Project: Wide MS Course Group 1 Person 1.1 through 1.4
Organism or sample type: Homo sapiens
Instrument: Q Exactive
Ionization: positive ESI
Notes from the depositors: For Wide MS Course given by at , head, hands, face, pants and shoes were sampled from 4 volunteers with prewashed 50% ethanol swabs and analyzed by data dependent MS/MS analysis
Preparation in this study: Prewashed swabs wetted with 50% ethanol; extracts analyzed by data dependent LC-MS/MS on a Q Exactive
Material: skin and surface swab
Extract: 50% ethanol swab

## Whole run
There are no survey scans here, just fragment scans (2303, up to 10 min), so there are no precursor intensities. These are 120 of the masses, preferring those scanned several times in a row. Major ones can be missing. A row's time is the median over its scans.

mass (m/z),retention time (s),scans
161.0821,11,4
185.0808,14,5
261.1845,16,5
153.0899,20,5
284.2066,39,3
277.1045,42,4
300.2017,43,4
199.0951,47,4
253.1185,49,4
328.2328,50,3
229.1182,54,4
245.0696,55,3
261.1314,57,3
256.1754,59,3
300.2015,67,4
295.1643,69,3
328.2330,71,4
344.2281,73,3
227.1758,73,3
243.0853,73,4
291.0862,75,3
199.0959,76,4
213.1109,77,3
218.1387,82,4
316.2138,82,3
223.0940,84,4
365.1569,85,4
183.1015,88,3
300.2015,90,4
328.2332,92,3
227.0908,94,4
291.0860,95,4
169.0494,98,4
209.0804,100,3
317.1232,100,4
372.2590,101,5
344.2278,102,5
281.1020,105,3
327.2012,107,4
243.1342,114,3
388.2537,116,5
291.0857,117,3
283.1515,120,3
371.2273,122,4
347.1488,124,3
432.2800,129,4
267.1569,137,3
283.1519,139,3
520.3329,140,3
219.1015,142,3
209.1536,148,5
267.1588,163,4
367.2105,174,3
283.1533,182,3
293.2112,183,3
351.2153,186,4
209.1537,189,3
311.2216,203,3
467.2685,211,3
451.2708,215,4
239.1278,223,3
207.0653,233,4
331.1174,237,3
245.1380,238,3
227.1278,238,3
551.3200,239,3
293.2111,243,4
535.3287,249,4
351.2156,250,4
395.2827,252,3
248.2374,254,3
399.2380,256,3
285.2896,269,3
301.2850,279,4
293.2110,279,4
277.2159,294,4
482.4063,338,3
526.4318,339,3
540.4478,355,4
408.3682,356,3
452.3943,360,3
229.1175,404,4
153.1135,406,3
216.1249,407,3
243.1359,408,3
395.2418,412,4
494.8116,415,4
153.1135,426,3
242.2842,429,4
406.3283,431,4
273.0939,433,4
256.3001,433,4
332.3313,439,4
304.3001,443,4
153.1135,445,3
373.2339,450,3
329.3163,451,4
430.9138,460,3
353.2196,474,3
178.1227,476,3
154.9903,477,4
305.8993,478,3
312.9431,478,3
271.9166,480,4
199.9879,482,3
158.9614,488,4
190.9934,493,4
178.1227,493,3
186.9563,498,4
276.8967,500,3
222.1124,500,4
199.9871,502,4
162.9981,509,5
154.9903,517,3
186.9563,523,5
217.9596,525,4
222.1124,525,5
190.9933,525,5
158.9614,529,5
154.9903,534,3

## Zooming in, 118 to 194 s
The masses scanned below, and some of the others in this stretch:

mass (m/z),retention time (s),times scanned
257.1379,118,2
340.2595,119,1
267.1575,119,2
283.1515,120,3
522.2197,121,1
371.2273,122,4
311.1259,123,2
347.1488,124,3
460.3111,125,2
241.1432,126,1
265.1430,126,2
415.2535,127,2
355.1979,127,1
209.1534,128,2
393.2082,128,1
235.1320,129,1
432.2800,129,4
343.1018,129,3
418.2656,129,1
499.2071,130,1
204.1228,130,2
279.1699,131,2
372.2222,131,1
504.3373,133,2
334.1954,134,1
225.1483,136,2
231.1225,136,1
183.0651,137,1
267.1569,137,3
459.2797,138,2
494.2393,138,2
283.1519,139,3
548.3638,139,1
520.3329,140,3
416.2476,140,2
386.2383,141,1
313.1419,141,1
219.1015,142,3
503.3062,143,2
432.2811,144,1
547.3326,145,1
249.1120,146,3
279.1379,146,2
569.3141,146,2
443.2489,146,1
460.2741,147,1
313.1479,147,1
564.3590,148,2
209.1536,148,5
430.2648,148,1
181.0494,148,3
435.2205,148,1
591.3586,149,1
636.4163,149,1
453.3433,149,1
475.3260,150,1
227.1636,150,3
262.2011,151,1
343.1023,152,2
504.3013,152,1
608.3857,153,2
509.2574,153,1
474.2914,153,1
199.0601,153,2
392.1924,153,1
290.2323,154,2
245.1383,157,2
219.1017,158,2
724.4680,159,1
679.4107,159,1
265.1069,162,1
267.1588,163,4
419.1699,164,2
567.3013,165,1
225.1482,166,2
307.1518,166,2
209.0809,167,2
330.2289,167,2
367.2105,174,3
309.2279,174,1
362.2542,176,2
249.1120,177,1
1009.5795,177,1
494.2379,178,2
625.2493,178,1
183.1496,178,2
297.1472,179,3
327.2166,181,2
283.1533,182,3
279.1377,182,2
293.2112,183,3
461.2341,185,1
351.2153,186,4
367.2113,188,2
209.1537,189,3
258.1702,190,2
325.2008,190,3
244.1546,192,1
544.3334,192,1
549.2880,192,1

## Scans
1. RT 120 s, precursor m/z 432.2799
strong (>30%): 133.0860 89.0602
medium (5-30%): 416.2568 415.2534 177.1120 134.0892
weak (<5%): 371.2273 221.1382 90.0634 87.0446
Likely Nonaethylene glycol, OCCOCCOCCOCCOCCOCCOCCOCCOCCO (C18H38O10, [M+NH4]+). Estimated probability 0.88. Class: Organooxygen compounds.
Possible structures for C18H38O10 [M+NH4]+ (probability):
- Nonaethylene glycol, OCCOCCOCCOCCOCCOCCOCCOCCOCCO (88%)
- not listed (12%)
Fragment ions:
- 415.2534 C18H39O10+
- 371.2273 C16H35O9+
- 221.1382 C10H21O5+
- 177.1120 C8H17O4+
- 89.0602 C4H9O2+
- 87.0446 C4H7O2+

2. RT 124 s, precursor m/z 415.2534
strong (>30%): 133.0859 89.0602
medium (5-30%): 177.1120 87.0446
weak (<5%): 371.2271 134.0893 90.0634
Appears at about the same time as scan 1, and the two masses fit one molecule, C18H38O10, as [M+NH4]+ there and [M+H]+ here. Putatively Nonaethylene glycol (C18H38O10, [M+H]+): C(COCCOCCOCCOCCOCCO)OCCOCCOCCO. (Organooxygen compounds).
Fragment ions:
- 371.2271 C16H35O9+
- 177.1120 C8H17O4+
- 89.0602 C4H9O2+
- 87.0446 C4H7O2+

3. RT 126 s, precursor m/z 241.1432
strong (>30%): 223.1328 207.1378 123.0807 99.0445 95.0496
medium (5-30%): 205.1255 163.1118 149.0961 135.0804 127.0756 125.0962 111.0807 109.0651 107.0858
Formula C13H20O4 ([M+H]+), rings plus double bonds: 4. No structure assigned.
Fragment ions:
- 223.1328 C13H19O3+
- 163.1118 C11H15O+
- 149.0961 C10H13O+
- 135.0804 C9H11O+
- 127.0756 C7H11O2+
- 125.0962 C8H13O+
- 123.0807 C8H11O+
- 111.0807 C7H11O+
- 109.0651 C7H9O+
- 107.0858 C8H11+
- 99.0445 C5H7O2+
- 95.0496 C6H7O+

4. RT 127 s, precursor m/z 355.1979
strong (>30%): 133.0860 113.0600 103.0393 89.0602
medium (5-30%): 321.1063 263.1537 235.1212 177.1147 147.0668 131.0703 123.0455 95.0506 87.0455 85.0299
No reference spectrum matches. Ranked ion formulas (unconfirmed): C16H27N4O5+, score 0.11. By mass alone: 131.0703 C6H11O3+, 113.0600 C6H9O2+, 103.0393 C4H7O3+, 89.0602 C4H9O2+. Possible markers: 89.0602 (polyethylene glycol unit).

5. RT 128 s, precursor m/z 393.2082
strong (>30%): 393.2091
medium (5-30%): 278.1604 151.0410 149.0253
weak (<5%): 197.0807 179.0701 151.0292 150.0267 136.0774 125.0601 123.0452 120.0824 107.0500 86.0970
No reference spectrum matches. Formula: undetermined. By mass alone: 125.0601 C7H9O2+, 86.0970 C5H12N+.

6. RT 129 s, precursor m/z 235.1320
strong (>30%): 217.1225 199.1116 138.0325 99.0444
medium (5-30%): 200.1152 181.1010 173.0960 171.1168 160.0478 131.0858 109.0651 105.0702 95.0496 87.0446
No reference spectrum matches. Formula: undetermined. Losses from the precursor: H2O to 217.1225, 2 H2O to 199.1116, 3 H2O to 181.1010, CH2O2 + H2O to 171.1168. By mass alone: 171.1168 C13H15+, 131.0858 C10H11+, 109.0651 C7H9O+, 105.0702 C8H9+, 99.0444 C5H7O2+, 95.0496 C6H7O+, 87.0446 C4H7O2+.

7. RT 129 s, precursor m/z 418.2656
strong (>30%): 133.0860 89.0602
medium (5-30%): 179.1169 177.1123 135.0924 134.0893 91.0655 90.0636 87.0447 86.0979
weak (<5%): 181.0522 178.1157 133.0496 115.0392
Ion C17H40NO10+, likely [M+NH4]+ of C17H36O10; structure open. Estimated probability 0.85.
Possible structures for C17H36O10 [M+NH4]+ (probability):
- OCCOCCOCCOCCOCCOCC(O)COCCOCCO (in silico) (5%)
- OCCOCCOCCOCCOCCOCCOCCOCCOCO (in silico) (4%)
- COC(O)COCCOCCOCCOCCOCCOCCOCCO (3%)
- not listed (88%)
Fragment ions:
- 177.1123 C8H17O4+
- 133.0496 C5H9O4+
- 115.0392 C5H7O3+
- 89.0602 C4H9O2+
- 87.0447 C4H7O2+

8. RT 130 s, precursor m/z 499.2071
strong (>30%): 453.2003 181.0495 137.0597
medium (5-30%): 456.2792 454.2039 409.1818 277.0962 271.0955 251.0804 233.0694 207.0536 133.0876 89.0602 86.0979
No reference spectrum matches. Formula: undetermined. Losses from the precursor: CH2O2 to 453.2003. By mass alone: 89.0602 C4H9O2+.

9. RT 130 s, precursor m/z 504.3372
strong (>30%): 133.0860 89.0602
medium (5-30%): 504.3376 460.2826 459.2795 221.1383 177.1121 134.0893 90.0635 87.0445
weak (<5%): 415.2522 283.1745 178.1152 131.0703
[M+NH4]+ of C22H46O11; best candidate, uncertain: CCOCCOCCOCCOCCOCCOCCOCCOCCOCCOCCO. Estimated probability 0.64. Class: Organooxygen compounds.
Possible structures for C22H46O11 [M+NH4]+ (probability):
- CCOCCOCCOCCOCCOCCOCCOCCOCCOCCOCCO (64%)
- OCCOCCOCCOCCOCCCCOCCOCCOCCOCCOCCO (3%)
- not listed (33%)
Fragment ions:
- 504.3376 C22H50NO11+ (precursor)
- 459.2795 C20H43O11+
- 221.1383 C10H21O5+
- 177.1121 C8H17O4+
- 89.0602 C4H9O2+
- 87.0445 C4H7O2+

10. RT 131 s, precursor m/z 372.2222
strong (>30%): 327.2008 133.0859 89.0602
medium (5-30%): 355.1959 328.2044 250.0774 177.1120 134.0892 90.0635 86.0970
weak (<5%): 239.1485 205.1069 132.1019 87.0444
Ion C15H34NO9+, likely [M+NH4]+ of C15H30O9; structure open. Estimated probability 0.95. Class: Carboxylic acids and derivatives.
Possible structures for C15H30O9 [M+NH4]+ (probability):
- O=C(O)CCOCCOCCOCCOCCOCCOCCO (43%)
- COC(=O)COCCOCCOCCOCCOCCOCCO (9%)
- not listed (48%)
Fragment ions:
- 355.1959 C15H31O9+
- 327.2008 C14H31O8+
- 177.1120 C8H17O4+
- 89.0602 C4H9O2+

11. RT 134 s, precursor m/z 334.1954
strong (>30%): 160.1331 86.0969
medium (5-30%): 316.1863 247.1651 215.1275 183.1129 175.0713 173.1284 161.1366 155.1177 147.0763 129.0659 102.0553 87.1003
Ion C14H28N3O6+, likely [M+H]+ of C14H27N3O6; structure open. Estimated probability 0.97. Class: Polypeptides.
Possible structures for C14H27N3O6 [M+H]+ (probability):
- CCOC(=O)C(CC(C)C)NC(=O)C(CO)NC(=O)C(N)CO (in silico) (12%)
- not listed (88%)
Fragment ions:
- 316.1863 C14H26N3O5+
- 247.1651 C11H23N2O4+
- 215.1275 C11H19O4+
- 183.1129 C9H15N2O2+
- 175.0713 C6H11N2O4+
- 173.1284 C8H17N2O2+
- 160.1331 C8H18NO2+
- 155.1177 C8H15N2O+
- 147.0763 C5H11N2O3+
- 129.0659 C5H9N2O2+
- 102.0553 C4H8NO2+
- 86.0969 C5H12N+

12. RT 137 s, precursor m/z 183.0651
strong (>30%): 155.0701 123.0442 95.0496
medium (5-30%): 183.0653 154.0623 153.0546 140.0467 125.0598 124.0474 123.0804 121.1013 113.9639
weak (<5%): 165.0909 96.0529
Ion C9H11O4+, likely [M+H]+ of C9H10O4; structure open. Estimated probability 0.98.
Possible structures for C9H10O4 [M+H]+ (probability):
- Syringaldehyde, COc1cc(C=O)cc(OC)c1O (29%)
- 5-hydroxy-2,4-dimethoxybenzaldehyde, COc1cc(OC)c(C=O)cc1O (3%)
- 4-hydroxy-2,5-dimethoxybenzaldehyde, COc1cc(C=O)c(OC)cc1O (3%)
- not listed (65%)
Fragment ions:
- 183.0653 C9H11O4+ (precursor)
- 155.0701 C8H11O3+
- 153.0546 C8H9O3+
- 140.0467 C7H8O3+•
- 125.0598 C7H9O2+
- 123.0442 C7H7O2+
- 95.0496 C6H7O+

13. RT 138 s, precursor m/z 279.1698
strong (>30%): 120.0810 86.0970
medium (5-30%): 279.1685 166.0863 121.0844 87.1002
C15H22N2O3, [M+H]+: H-Leu-Phe-OH or an isomer (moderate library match). CC(C)CC(N)C(=O)NC(Cc1ccccc1)C(=O)O The spectrum does not separate it from H-Phe-Leu-OH (CC(C)CC(NC(=O)C(N)Cc1ccccc1)C(=O)O). Belongs to Organic acids and derivatives / Carboxylic acids and derivatives.
Fragment ions:
- 279.1685 C15H23N2O3+ (precursor)
- 166.0863 C9H12NO2+
- 120.0810 C8H10N+
- 86.0970 C5H12N+

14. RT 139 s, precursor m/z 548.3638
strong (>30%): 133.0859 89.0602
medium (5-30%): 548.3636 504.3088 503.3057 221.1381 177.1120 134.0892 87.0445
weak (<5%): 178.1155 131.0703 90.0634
Ion C24H54NO12+, likely [M+NH4]+ of C24H50O12; structure open. Estimated probability 0.94. Class: Organooxygen compounds.
Possible structures for C24H50O12 [M+NH4]+ (probability):
- CCOCCOCCOCCOCCOCCOCCOCCOCCOCCOCCOCCO (in silico) (13%)
- not listed (87%)
Fragment ions:
- 548.3636 C24H54NO12+ (precursor)
- 503.3057 C22H47O12+
- 221.1381 C10H21O5+
- 177.1120 C8H17O4+
- 89.0602 C4H9O2+
- 87.0445 C4H7O2+

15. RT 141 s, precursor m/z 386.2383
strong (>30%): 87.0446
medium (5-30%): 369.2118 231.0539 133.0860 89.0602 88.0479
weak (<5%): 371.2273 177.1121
Ion C16H36NO9+, likely [M+NH4]+ of C16H32O9; structure open. Estimated probability 0.98.
Possible structures for C16H32O9 [M+NH4]+ (probability):
- CC(=O)OCCOCCOCCOCCOCCOCCOCCO (in silico) (7%)
- COC(=O)CCOCCOCCOCCOCCOCCOCCO (3%)
- not listed (90%)
Fragment ions:
- 369.2118 C16H33O9+
- 177.1121 C8H17O4+
- 89.0602 C4H9O2+
- 87.0446 C4H7O2+

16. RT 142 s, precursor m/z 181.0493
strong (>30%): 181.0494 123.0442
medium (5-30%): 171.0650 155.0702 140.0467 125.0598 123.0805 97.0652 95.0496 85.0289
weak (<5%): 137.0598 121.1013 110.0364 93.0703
[M+H-H2O]+ of C9H10O5; probably Syringic acid, COc1cc(C(=O)O)cc(OC)c1O or a near isomer. Estimated probability 0.83.
Possible structures for C9H10O5 [M+H-H2O]+ (probability):
- Syringic acid, COc1cc(C(=O)O)cc(OC)c1O (35%)
- not listed (65%)
Fragment ions:
- 181.0494 C9H9O4+ (precursor)
- 140.0467 C7H8O3+•
- 137.0598 C8H9O2+
- 125.0598 C7H9O2+
- 123.0442 C7H7O2+
- 110.0364 C6H6O2+•
- 97.0652 C6H9O+
- 95.0496 C6H7O+
- 93.0703 C7H9+
- 85.0289 C4H5O2+

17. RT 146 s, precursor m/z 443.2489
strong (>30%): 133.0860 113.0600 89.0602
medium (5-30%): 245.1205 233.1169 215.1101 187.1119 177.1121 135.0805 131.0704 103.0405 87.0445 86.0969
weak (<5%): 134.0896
Ion C19H39O11+, likely [M+H]+ of C19H38O11; structure open. Estimated probability 0.76.
Possible structures for C19H38O11 [M+H]+ (probability):
- O=C(O)CCOCCOCCOCCOCCOCCOCCOCCOCCO (18%)
- COC(=O)COCCOCCOCCOCCOCCOCCOCCOCCO (6%)
- not listed (76%)
Fragment ions:
- 233.1169 C14H17O3+
- 187.1119 C13H15O+
- 177.1121 C8H17O4+
- 135.0805 C9H11O+
- 131.0704 C6H11O3+
- 113.0600 C6H9O2+
- 89.0602 C4H9O2+
- 87.0445 C4H7O2+

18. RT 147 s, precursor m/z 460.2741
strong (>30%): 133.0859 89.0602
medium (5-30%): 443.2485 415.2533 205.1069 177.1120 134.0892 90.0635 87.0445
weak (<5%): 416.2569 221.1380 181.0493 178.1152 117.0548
Appears at about the same time as scan 17, and together they fit one molecule, C19H38O11, as [M+H]+ there and [M+NH4]+ here. That would make the ion C19H42NO11+.
Possible structures for C19H38O11 [M+NH4]+ (probability):
- O=COCCOCCOCCOCCOCCOCCOCCOCCOCCO (in silico) (18%)
- O=C(O)CCOCCOCCOCCOCCOCCOCCOCCOCCO (12%)
- not listed (70%)
Fragment ions:
- 443.2485 C19H39O11+
- 415.2533 C18H39O10+
- 205.1069 C9H17O5+
- 177.1120 C8H17O4+
- 89.0602 C4H9O2+
- 87.0445 C4H7O2+

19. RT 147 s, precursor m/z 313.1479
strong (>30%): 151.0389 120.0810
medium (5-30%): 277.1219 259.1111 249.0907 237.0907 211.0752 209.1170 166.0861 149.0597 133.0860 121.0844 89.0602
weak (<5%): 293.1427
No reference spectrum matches. Formula: undetermined. By mass alone: 120.0810 C8H10N+, 89.0602 C4H9O2+. Possible markers: 120.0810 (phenylalanine immonium).

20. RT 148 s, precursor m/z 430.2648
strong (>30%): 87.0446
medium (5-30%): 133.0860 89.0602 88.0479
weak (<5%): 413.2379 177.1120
Ion C18H40NO10+, likely [M+NH4]+ of C18H36O10; structure open. Estimated probability 1.00.
Possible structures for C18H36O10 [M+NH4]+ (probability):
- CC(=O)OCCOCCOCCOCCOCCOCCOCCOCCO (in silico) (19%)
- OCCOCCOCCOC=COCCOCCOCCOCCOCCO (4%)
- not listed (77%)
Fragment ions:
- 413.2379 C18H37O10+
- 177.1120 C8H17O4+
- 89.0602 C4H9O2+
- 87.0446 C4H7O2+

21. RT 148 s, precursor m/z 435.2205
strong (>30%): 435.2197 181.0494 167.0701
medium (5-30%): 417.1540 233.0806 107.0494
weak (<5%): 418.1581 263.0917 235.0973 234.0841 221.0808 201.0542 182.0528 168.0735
Appears at about the same time as scan 20, and together they fit one molecule, C18H36O10, as [M+NH4]+ there and [M+Na]+ here. The ion is then C18H36NaO10+.
Fragment ions:
- 435.2197 C18H36NaO10+ (precursor)
- 235.0973 C13H15O4+
- 233.0806 C13H13O4+
- 221.0808 C12H13O4+
- 201.0542 C12H9O3+
- 181.0494 C9H9O4+
- 167.0701 C9H11O3+
- 107.0494 C7H7O+

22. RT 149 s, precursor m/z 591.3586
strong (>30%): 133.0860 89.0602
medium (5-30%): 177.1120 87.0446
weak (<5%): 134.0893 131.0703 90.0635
C26H54O14, seen as [M+H]+. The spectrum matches HO-PEG13-OH, OCCOCCOCCOCCOCCOCCOCCOCCOCCOCCOCCOCCOCCO (MSI level 2).
Fragment ions:
- 177.1120 C8H17O4+
- 131.0703 C6H11O3+
- 89.0602 C4H9O2+
- 87.0446 C4H7O2+

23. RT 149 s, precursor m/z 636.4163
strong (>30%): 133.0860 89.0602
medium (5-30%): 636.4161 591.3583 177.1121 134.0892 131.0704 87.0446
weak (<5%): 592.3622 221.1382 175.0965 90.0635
Ion C28H62NO14+, likely [M+NH4]+ of C28H58O14; structure open. Estimated probability 0.94. Class: Organooxygen compounds.
Possible structures for C28H58O14 [M+NH4]+ (probability):
- CCOCCOCCOCCOCCOCCOCCOCCOCCOCCOCCOCCOCCOCCO (19%)
- OCCOCCOCCOCCOCCOCCOCCCCOCCOCCOCCOCCOCCOCCO (in silico) (13%)
- not listed (68%)
Fragment ions:
- 636.4161 C28H62NO14+ (precursor)
- 591.3583 C26H55O14+
- 221.1382 C10H21O5+
- 177.1121 C8H17O4+
- 131.0704 C6H11O3+
- 89.0602 C4H9O2+
- 87.0446 C4H7O2+

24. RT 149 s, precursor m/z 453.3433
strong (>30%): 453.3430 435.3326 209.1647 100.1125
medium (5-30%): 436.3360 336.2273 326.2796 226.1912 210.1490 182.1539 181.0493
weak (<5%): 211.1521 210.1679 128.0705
The ion is C24H45N4O4+. Estimated probability 1.00. Class: Lactams.
Fragment ions:
- 453.3430 C24H45N4O4+ (precursor)
- 435.3326 C24H43N4O3+
- 336.2273 C18H30N3O3+
- 326.2796 C18H36N3O2+
- 226.1912 C12H24N3O+
- 210.1490 C12H20NO2+
- 209.1647 C12H21N2O+
- 182.1539 C11H20NO+
- 181.0493 C9H9O4+
- 128.0705 C6H10NO2+
- 100.1125 C6H14N+

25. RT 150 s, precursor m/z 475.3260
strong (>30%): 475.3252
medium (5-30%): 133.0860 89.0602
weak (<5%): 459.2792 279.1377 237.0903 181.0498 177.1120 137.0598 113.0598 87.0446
[M+Na]+ of C24H44N4O4; best candidate, uncertain: O=C1CCCCC(=O)NCCCCCCNC(=O)CCCCC(=O)NCCCCCCN1. Estimated probability 0.63. Class: Lactams. Another ion of the same compound would help confirm this.
Fragment ions:
- 475.3252 C24H44N4NaO4+ (precursor)
- 237.0903 C16H13O2+
- 181.0498 C9H9O4+
- 137.0598 C8H9O2+
- 113.0598 C6H9O2+
- 87.0446 C4H7O2+

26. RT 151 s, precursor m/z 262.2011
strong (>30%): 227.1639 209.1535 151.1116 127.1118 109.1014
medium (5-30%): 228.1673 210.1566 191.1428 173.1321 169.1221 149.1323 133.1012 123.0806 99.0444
Ion C13H28NO4+, likely [M+NH4]+ of C13H24O4; structure open. Estimated probability 0.99.
Possible structures for C13H24O4 [M+NH4]+ (probability):
- CC(=O)CCC(O)C1(C)CCC(C(C)(C)O)O1 (11%)
- not listed (89%)
Fragment ions:
- 227.1639 C13H23O3+
- 209.1535 C13H21O2+
- 191.1428 C13H19O+
- 173.1321 C13H17+
- 169.1221 C10H17O2+
- 151.1116 C10H15O+
- 149.1323 C11H17+
- 127.1118 C8H15O+
- 123.0806 C8H11O+
- 109.1014 C8H13+
- 99.0444 C5H7O2+

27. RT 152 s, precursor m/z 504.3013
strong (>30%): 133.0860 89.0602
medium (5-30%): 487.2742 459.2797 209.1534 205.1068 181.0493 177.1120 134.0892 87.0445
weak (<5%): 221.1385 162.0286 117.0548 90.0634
Ion C21H46NO12+, likely [M+NH4]+ of C21H42O12; structure open. Estimated probability 0.97. Class: Carboxylic acids and derivatives.
Possible structures for C21H42O12 [M+NH4]+ (probability):
- O=C(O)CCOCCOCCOCCOCCOCCOCCOCCOCCOCCO (15%)
- COC(=O)COCCOCCOCCOCCOCCOCCOCCOCCOCCO (7%)
- not listed (78%)
Fragment ions:
- 487.2742 C21H43O12+
- 459.2797 C20H43O11+
- 209.1534 C13H21O2+
- 205.1068 C9H17O5+
- 181.0493 C9H9O4+
- 177.1120 C8H17O4+
- 117.0548 C5H9O3+
- 89.0602 C4H9O2+
- 87.0445 C4H7O2+

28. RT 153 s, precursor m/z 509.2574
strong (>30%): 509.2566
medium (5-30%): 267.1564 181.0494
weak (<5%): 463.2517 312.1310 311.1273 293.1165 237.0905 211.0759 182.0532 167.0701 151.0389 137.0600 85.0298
Elutes with scan 27, and the two masses fit one molecule, C21H42O12, as [M+NH4]+ there and [M+Na]+ here. The ion is then C21H42NaO12+.
Fragment ions:
- 509.2566 C21H42NaO12+ (precursor)
- 463.2517 C20H40NaO10+
- 267.1564 C13H24NaO4+
- 237.0905 C16H13O2+
- 211.0759 C14H11O2+
- 181.0494 C9H9O4+
- 167.0701 C9H11O3+
- 151.0389 C8H7O3+
- 137.0600 C8H9O2+

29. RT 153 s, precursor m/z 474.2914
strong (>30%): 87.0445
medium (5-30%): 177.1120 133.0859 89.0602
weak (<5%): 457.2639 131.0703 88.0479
Ion C20H44NO11+, likely [M+NH4]+ of C20H40O11; structure open. Estimated probability 1.00.
Possible structures for C20H40O11 [M+NH4]+ (probability):
- CC(=O)OCCOCCOCCOCCOCCOCCOCCOCCOCCO (in silico) (23%)
- not listed (77%)
Fragment ions:
- 177.1120 C8H17O4+
- 89.0602 C4H9O2+
- 87.0445 C4H7O2+

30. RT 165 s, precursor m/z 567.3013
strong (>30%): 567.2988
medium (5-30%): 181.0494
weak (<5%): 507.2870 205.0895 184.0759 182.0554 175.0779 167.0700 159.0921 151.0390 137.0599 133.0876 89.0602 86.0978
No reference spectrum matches. Formula: undetermined. By mass alone: 159.0921 C10H11N2+, 89.0602 C4H9O2+. Possible markers: 159.0921 (tryptophan immonium), 89.0602 (polyethylene glycol unit).

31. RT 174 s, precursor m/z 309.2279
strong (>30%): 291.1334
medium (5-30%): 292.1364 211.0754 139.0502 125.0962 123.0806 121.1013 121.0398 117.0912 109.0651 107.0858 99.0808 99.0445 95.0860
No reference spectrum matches. Formula: undetermined. By mass alone: 139.0502 C6H7N2O2+, 117.0912 C6H13O2+, 109.0651 C7H9O+, 107.0858 C8H11+, 99.0808 C6H11O+, 99.0445 C5H7O2+, 95.0860 C7H11+.

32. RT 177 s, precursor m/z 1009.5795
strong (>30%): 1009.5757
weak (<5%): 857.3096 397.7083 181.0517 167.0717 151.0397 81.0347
Tentative composition C44H90NaO23+. Another ion of the same compound would help confirm this.

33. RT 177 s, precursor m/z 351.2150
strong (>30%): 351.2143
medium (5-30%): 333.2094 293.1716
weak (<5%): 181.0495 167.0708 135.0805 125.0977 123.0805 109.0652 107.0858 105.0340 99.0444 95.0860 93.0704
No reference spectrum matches. Formula: undetermined. By mass alone: 135.0805 C9H11O+, 123.0805 C8H11O+, 109.0652 C7H9O+, 107.0858 C8H11+, 99.0444 C5H7O2+, 95.0860 C7H11+, 93.0704 C7H9+.

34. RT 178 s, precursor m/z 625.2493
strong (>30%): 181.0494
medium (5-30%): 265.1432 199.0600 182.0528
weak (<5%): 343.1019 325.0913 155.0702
[M+H]+ of C30H40O14; a weak lead is COc1cc(C(=O)OCC2OC(OC3CC4(C)COC(C)(C3)C4(O)C=CC(C)=CC(=O)O)C(O)C(O)C2O)cc(OC)c1O or something close to it. Estimated probability 0.64. Class: Tannins.
Fragment ions:
- 343.1019 C15H19O9+
- 325.0913 C15H17O8+
- 265.1432 C15H21O4+
- 199.0600 C9H11O5+
- 181.0494 C9H9O4+

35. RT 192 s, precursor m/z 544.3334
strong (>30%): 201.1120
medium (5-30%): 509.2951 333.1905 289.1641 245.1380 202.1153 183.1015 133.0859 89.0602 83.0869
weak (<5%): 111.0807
[M+NH4]+ of C24H46O12; best candidate, uncertain: O=C(CCCCCCC(=O)OCCOCCOCCOCCO)OCCOCCOCCOCCO. Estimated probability 0.62. Class: Fatty Acyls.
Possible structures for C24H46O12 [M+NH4]+ (probability):
- O=C(CCCCCCC(=O)OCCOCCOCCOCCO)OCCOCCOCCOCCO (62%)
- not listed (38%)
Fragment ions:
- 509.2951 C24H45O11+
- 289.1641 C14H25O6+
- 245.1380 C12H21O5+
- 201.1120 C10H17O4+
- 183.1015 C10H15O3+
- 89.0602 C4H9O2+

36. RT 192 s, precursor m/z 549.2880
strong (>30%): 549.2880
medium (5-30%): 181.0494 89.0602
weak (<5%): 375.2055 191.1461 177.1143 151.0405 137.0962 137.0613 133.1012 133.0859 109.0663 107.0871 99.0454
Appears at about the same time as scan 35, and the two masses fit one molecule, C24H46O12, as [M+NH4]+ there and [M+Na]+ here. [M+Na]+ of C24H46O12; best candidate, uncertain: O=C(CCCCCCC(=O)OCCOCCOCCOCCO)OCCOCCOCCOCCO. Another ion of the same compound would help confirm this. Estimated probability 0.56.
Fragment ions:
- 549.2880 C24H46NaO12+ (precursor)
- 181.0494 C9H9O4+
- 137.0962 C9H13O+
- 89.0602 C4H9O2+

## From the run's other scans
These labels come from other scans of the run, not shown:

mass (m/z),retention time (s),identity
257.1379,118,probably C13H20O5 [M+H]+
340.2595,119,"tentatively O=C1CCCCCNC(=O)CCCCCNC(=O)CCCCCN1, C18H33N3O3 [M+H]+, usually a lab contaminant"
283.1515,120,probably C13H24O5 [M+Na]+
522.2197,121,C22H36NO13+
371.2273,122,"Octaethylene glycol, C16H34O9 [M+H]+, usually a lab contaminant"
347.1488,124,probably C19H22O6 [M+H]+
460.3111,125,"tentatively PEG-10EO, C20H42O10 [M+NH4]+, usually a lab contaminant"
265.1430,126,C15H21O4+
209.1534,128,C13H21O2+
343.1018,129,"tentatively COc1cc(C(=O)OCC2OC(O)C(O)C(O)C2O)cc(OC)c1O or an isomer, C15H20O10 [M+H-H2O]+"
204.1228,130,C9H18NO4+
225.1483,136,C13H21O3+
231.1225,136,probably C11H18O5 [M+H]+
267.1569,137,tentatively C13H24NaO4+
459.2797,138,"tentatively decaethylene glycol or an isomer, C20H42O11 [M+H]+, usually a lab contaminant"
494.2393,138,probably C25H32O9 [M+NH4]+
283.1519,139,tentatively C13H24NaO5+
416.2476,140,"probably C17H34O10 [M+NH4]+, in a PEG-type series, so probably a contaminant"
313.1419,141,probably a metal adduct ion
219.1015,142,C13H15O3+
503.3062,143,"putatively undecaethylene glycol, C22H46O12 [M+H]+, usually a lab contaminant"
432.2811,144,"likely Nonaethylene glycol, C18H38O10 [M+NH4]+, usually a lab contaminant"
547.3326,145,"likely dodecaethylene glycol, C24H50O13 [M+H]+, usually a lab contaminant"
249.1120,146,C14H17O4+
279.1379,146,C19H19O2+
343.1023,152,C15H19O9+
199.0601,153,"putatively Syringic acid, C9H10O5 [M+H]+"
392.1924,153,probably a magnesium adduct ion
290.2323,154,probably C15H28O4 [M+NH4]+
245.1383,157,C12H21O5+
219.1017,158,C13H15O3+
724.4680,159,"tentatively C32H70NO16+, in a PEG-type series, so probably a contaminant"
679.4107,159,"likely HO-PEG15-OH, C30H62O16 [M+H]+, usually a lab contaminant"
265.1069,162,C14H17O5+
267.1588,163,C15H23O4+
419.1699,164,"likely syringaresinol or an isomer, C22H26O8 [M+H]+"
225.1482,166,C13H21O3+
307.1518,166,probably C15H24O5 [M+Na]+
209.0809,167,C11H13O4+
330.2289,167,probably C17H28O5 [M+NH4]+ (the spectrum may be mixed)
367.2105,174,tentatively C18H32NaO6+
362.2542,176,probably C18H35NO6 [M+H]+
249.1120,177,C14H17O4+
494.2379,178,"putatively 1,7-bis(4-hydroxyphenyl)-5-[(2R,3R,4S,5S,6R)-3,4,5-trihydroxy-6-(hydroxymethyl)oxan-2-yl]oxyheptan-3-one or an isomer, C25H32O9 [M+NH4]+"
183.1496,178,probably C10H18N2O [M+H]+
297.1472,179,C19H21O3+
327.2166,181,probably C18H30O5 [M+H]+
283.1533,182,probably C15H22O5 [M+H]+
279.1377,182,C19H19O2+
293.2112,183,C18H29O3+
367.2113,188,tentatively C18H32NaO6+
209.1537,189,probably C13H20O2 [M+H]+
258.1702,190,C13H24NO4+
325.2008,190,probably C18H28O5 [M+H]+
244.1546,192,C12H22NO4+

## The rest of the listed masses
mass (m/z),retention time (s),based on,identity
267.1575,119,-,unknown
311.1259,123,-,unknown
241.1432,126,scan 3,probably C13H20O4 [M+H]+
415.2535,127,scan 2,"putatively Nonaethylene glycol, C18H38O10 [M+H]+, usually a lab contaminant"
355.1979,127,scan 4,unknown
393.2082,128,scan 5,unknown
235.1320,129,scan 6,unknown
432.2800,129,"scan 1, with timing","probably [M+NH4]+ of the molecule that gives 415.2535 (putatively Nonaethylene glycol), usually a lab contaminant"
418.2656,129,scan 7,probably C17H36O10 [M+NH4]+
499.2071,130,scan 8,unknown
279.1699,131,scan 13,"tentatively H-Leu-Phe-OH or an isomer, C15H22N2O3 [M+H]+"
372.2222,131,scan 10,"probably C15H30O9 [M+NH4]+, in a PEG-type series, so probably a contaminant"
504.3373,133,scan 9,"tentatively CCOCCOCCOCCOCCOCCOCCOCCOCCOCCOCCO, C22H46O11 [M+NH4]+, usually a lab contaminant"
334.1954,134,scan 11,probably C14H27N3O6 [M+H]+
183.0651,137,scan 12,probably C9H10O4 [M+H]+
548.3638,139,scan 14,"probably C24H50O12 [M+NH4]+, in a PEG-type series, so probably a contaminant"
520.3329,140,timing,"probably [M+NH4]+ of the molecule that gives 503.3062 (putatively undecaethylene glycol), usually a lab contaminant"
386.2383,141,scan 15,"probably C16H32O9 [M+NH4]+, in a PEG-type series, so probably a contaminant"
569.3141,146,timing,"probably [M+Na]+ of the molecule that gives 547.3326 (likely dodecaethylene glycol), usually a lab contaminant"
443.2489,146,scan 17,probably C19H38O11 [M+H]+
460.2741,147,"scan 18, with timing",probably [M+NH4]+ of the molecule that gives 443.2489 (C19H38O11)
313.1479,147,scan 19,unknown
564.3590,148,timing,"probably [M+NH4]+ of the molecule that gives 547.3326 (likely dodecaethylene glycol), usually a lab contaminant"
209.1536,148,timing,probably [M+H-2H2O]+ of the molecule that gives 262.2011 (C13H24O4)
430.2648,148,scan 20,"probably C18H36O10 [M+NH4]+, in a PEG-type series, so probably a contaminant"
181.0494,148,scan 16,"likely Syringic acid or an isomer, C9H10O5 [M+H-H2O]+"
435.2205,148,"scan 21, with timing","probably [M+Na]+ of the molecule that gives 430.2648 (C18H36O10), in a PEG-type series, so probably a contaminant"
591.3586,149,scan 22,"putatively HO-PEG13-OH, C26H54O14 [M+H]+, usually a lab contaminant"
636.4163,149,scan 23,"probably C28H58O14 [M+NH4]+, in a PEG-type series, so probably a contaminant"
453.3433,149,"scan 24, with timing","probably [M+H]+ of the molecule that gives 475.3260 (tentatively O=C1CCCCC(=O)NCCCCCCNC(=O)CCCCC(=O)NCCCCCCN1), usually a lab contaminant"
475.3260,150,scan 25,"tentatively O=C1CCCCC(=O)NCCCCCCNC(=O)CCCCC(=O)NCCCCCCN1, C24H44N4O4 [M+Na]+, usually a lab contaminant"
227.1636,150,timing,probably [M+H-H2O]+ of the molecule that gives 262.2011 (C13H24O4)
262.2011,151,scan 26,probably C13H24O4 [M+NH4]+
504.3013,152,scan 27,"probably C21H42O12 [M+NH4]+, in a PEG-type series, so probably a contaminant"
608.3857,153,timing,"probably [M+NH4]+ of the molecule that gives 591.3586 (putatively HO-PEG13-OH), usually a lab contaminant"
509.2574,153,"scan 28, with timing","probably [M+Na]+ of the molecule that gives 504.3013 (C21H42O12), in a PEG-type series, so probably a contaminant"
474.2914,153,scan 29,"probably C20H40O11 [M+NH4]+, in a PEG-type series, so probably a contaminant"
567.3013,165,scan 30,unknown
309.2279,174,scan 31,unknown
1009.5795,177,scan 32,tentatively C44H90NaO23+
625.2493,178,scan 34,"tentatively COc1cc(C(=O)OCC2OC(OC3CC4(C)COC(C)(C3)C4(O)C=CC(C)=CC(=O)O)C(O)C(O)C2O)cc(OC)c1O or an isomer, C30H40O14 [M+H]+"
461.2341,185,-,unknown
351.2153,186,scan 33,unknown
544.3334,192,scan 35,"tentatively O=C(CCCCCCC(=O)OCCOCCOCCOCCO)OCCOCCOCCOCCO, C24H46O12 [M+NH4]+, usually a lab contaminant"
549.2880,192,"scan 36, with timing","probably [M+Na]+ of the molecule that gives 544.3334 (tentatively O=C(CCCCCCC(=O)OCCOCCOCCOCCO)OCCOCCOCCOCCO), usually a lab contaminant"

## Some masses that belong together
- At 127 s, 2 masses probably come from one molecule, putatively Nonaethylene glycol (C18H38O10), usually a lab contaminant: 415.2535 [M+H]+ and 432.2800 [M+NH4]+.
- At 143 s, 2 masses probably come from one molecule, putatively undecaethylene glycol (C22H46O12), usually a lab contaminant: 503.3062 [M+H]+ and 520.3329 [M+NH4]+.
- At 145 s, 3 masses probably come from one molecule, likely dodecaethylene glycol (C24H50O13), usually a lab contaminant: 547.3326 [M+H]+, 569.3141 [M+Na]+ and 564.3590 [M+NH4]+.
- At 146 s, 2 masses probably come from one molecule, C19H38O11: 443.2489 [M+H]+ and 460.2741 [M+NH4]+.
- At 148 s, 2 masses probably come from one molecule, C18H36O10, in a PEG-type series, so probably a contaminant: 430.2648 [M+NH4]+ and 435.2205 [M+Na]+.
- At 149 s, 2 masses probably come from one molecule, putatively HO-PEG13-OH (C26H54O14), usually a lab contaminant: 591.3586 [M+H]+ and 608.3857 [M+NH4]+.
- At 150 s, 2 masses probably come from one molecule, tentatively O=C1CCCCC(=O)NCCCCCCNC(=O)CCCCC(=O)NCCCCCCN1 (C24H44N4O4), usually a lab contaminant: 475.3260 [M+Na]+ and 453.3433 [M+H]+.
- At 151 s, 3 masses probably come from one molecule, C13H24O4: 262.2011 [M+NH4]+, 227.1636 [M+H-H2O]+ and 209.1536 [M+H-2H2O]+.
- At 152 s, 2 masses probably come from one molecule, C21H42O12, in a PEG-type series, so probably a contaminant: 504.3013 [M+NH4]+ and 509.2574 [M+Na]+.
- At 192 s, 2 masses probably come from one molecule, tentatively O=C(CCCCCCC(=O)OCCOCCOCCOCCO)OCCOCCOCCOCCO (C24H46O12), usually a lab contaminant: 544.3334 [M+NH4]+ and 549.2880 [M+Na]+.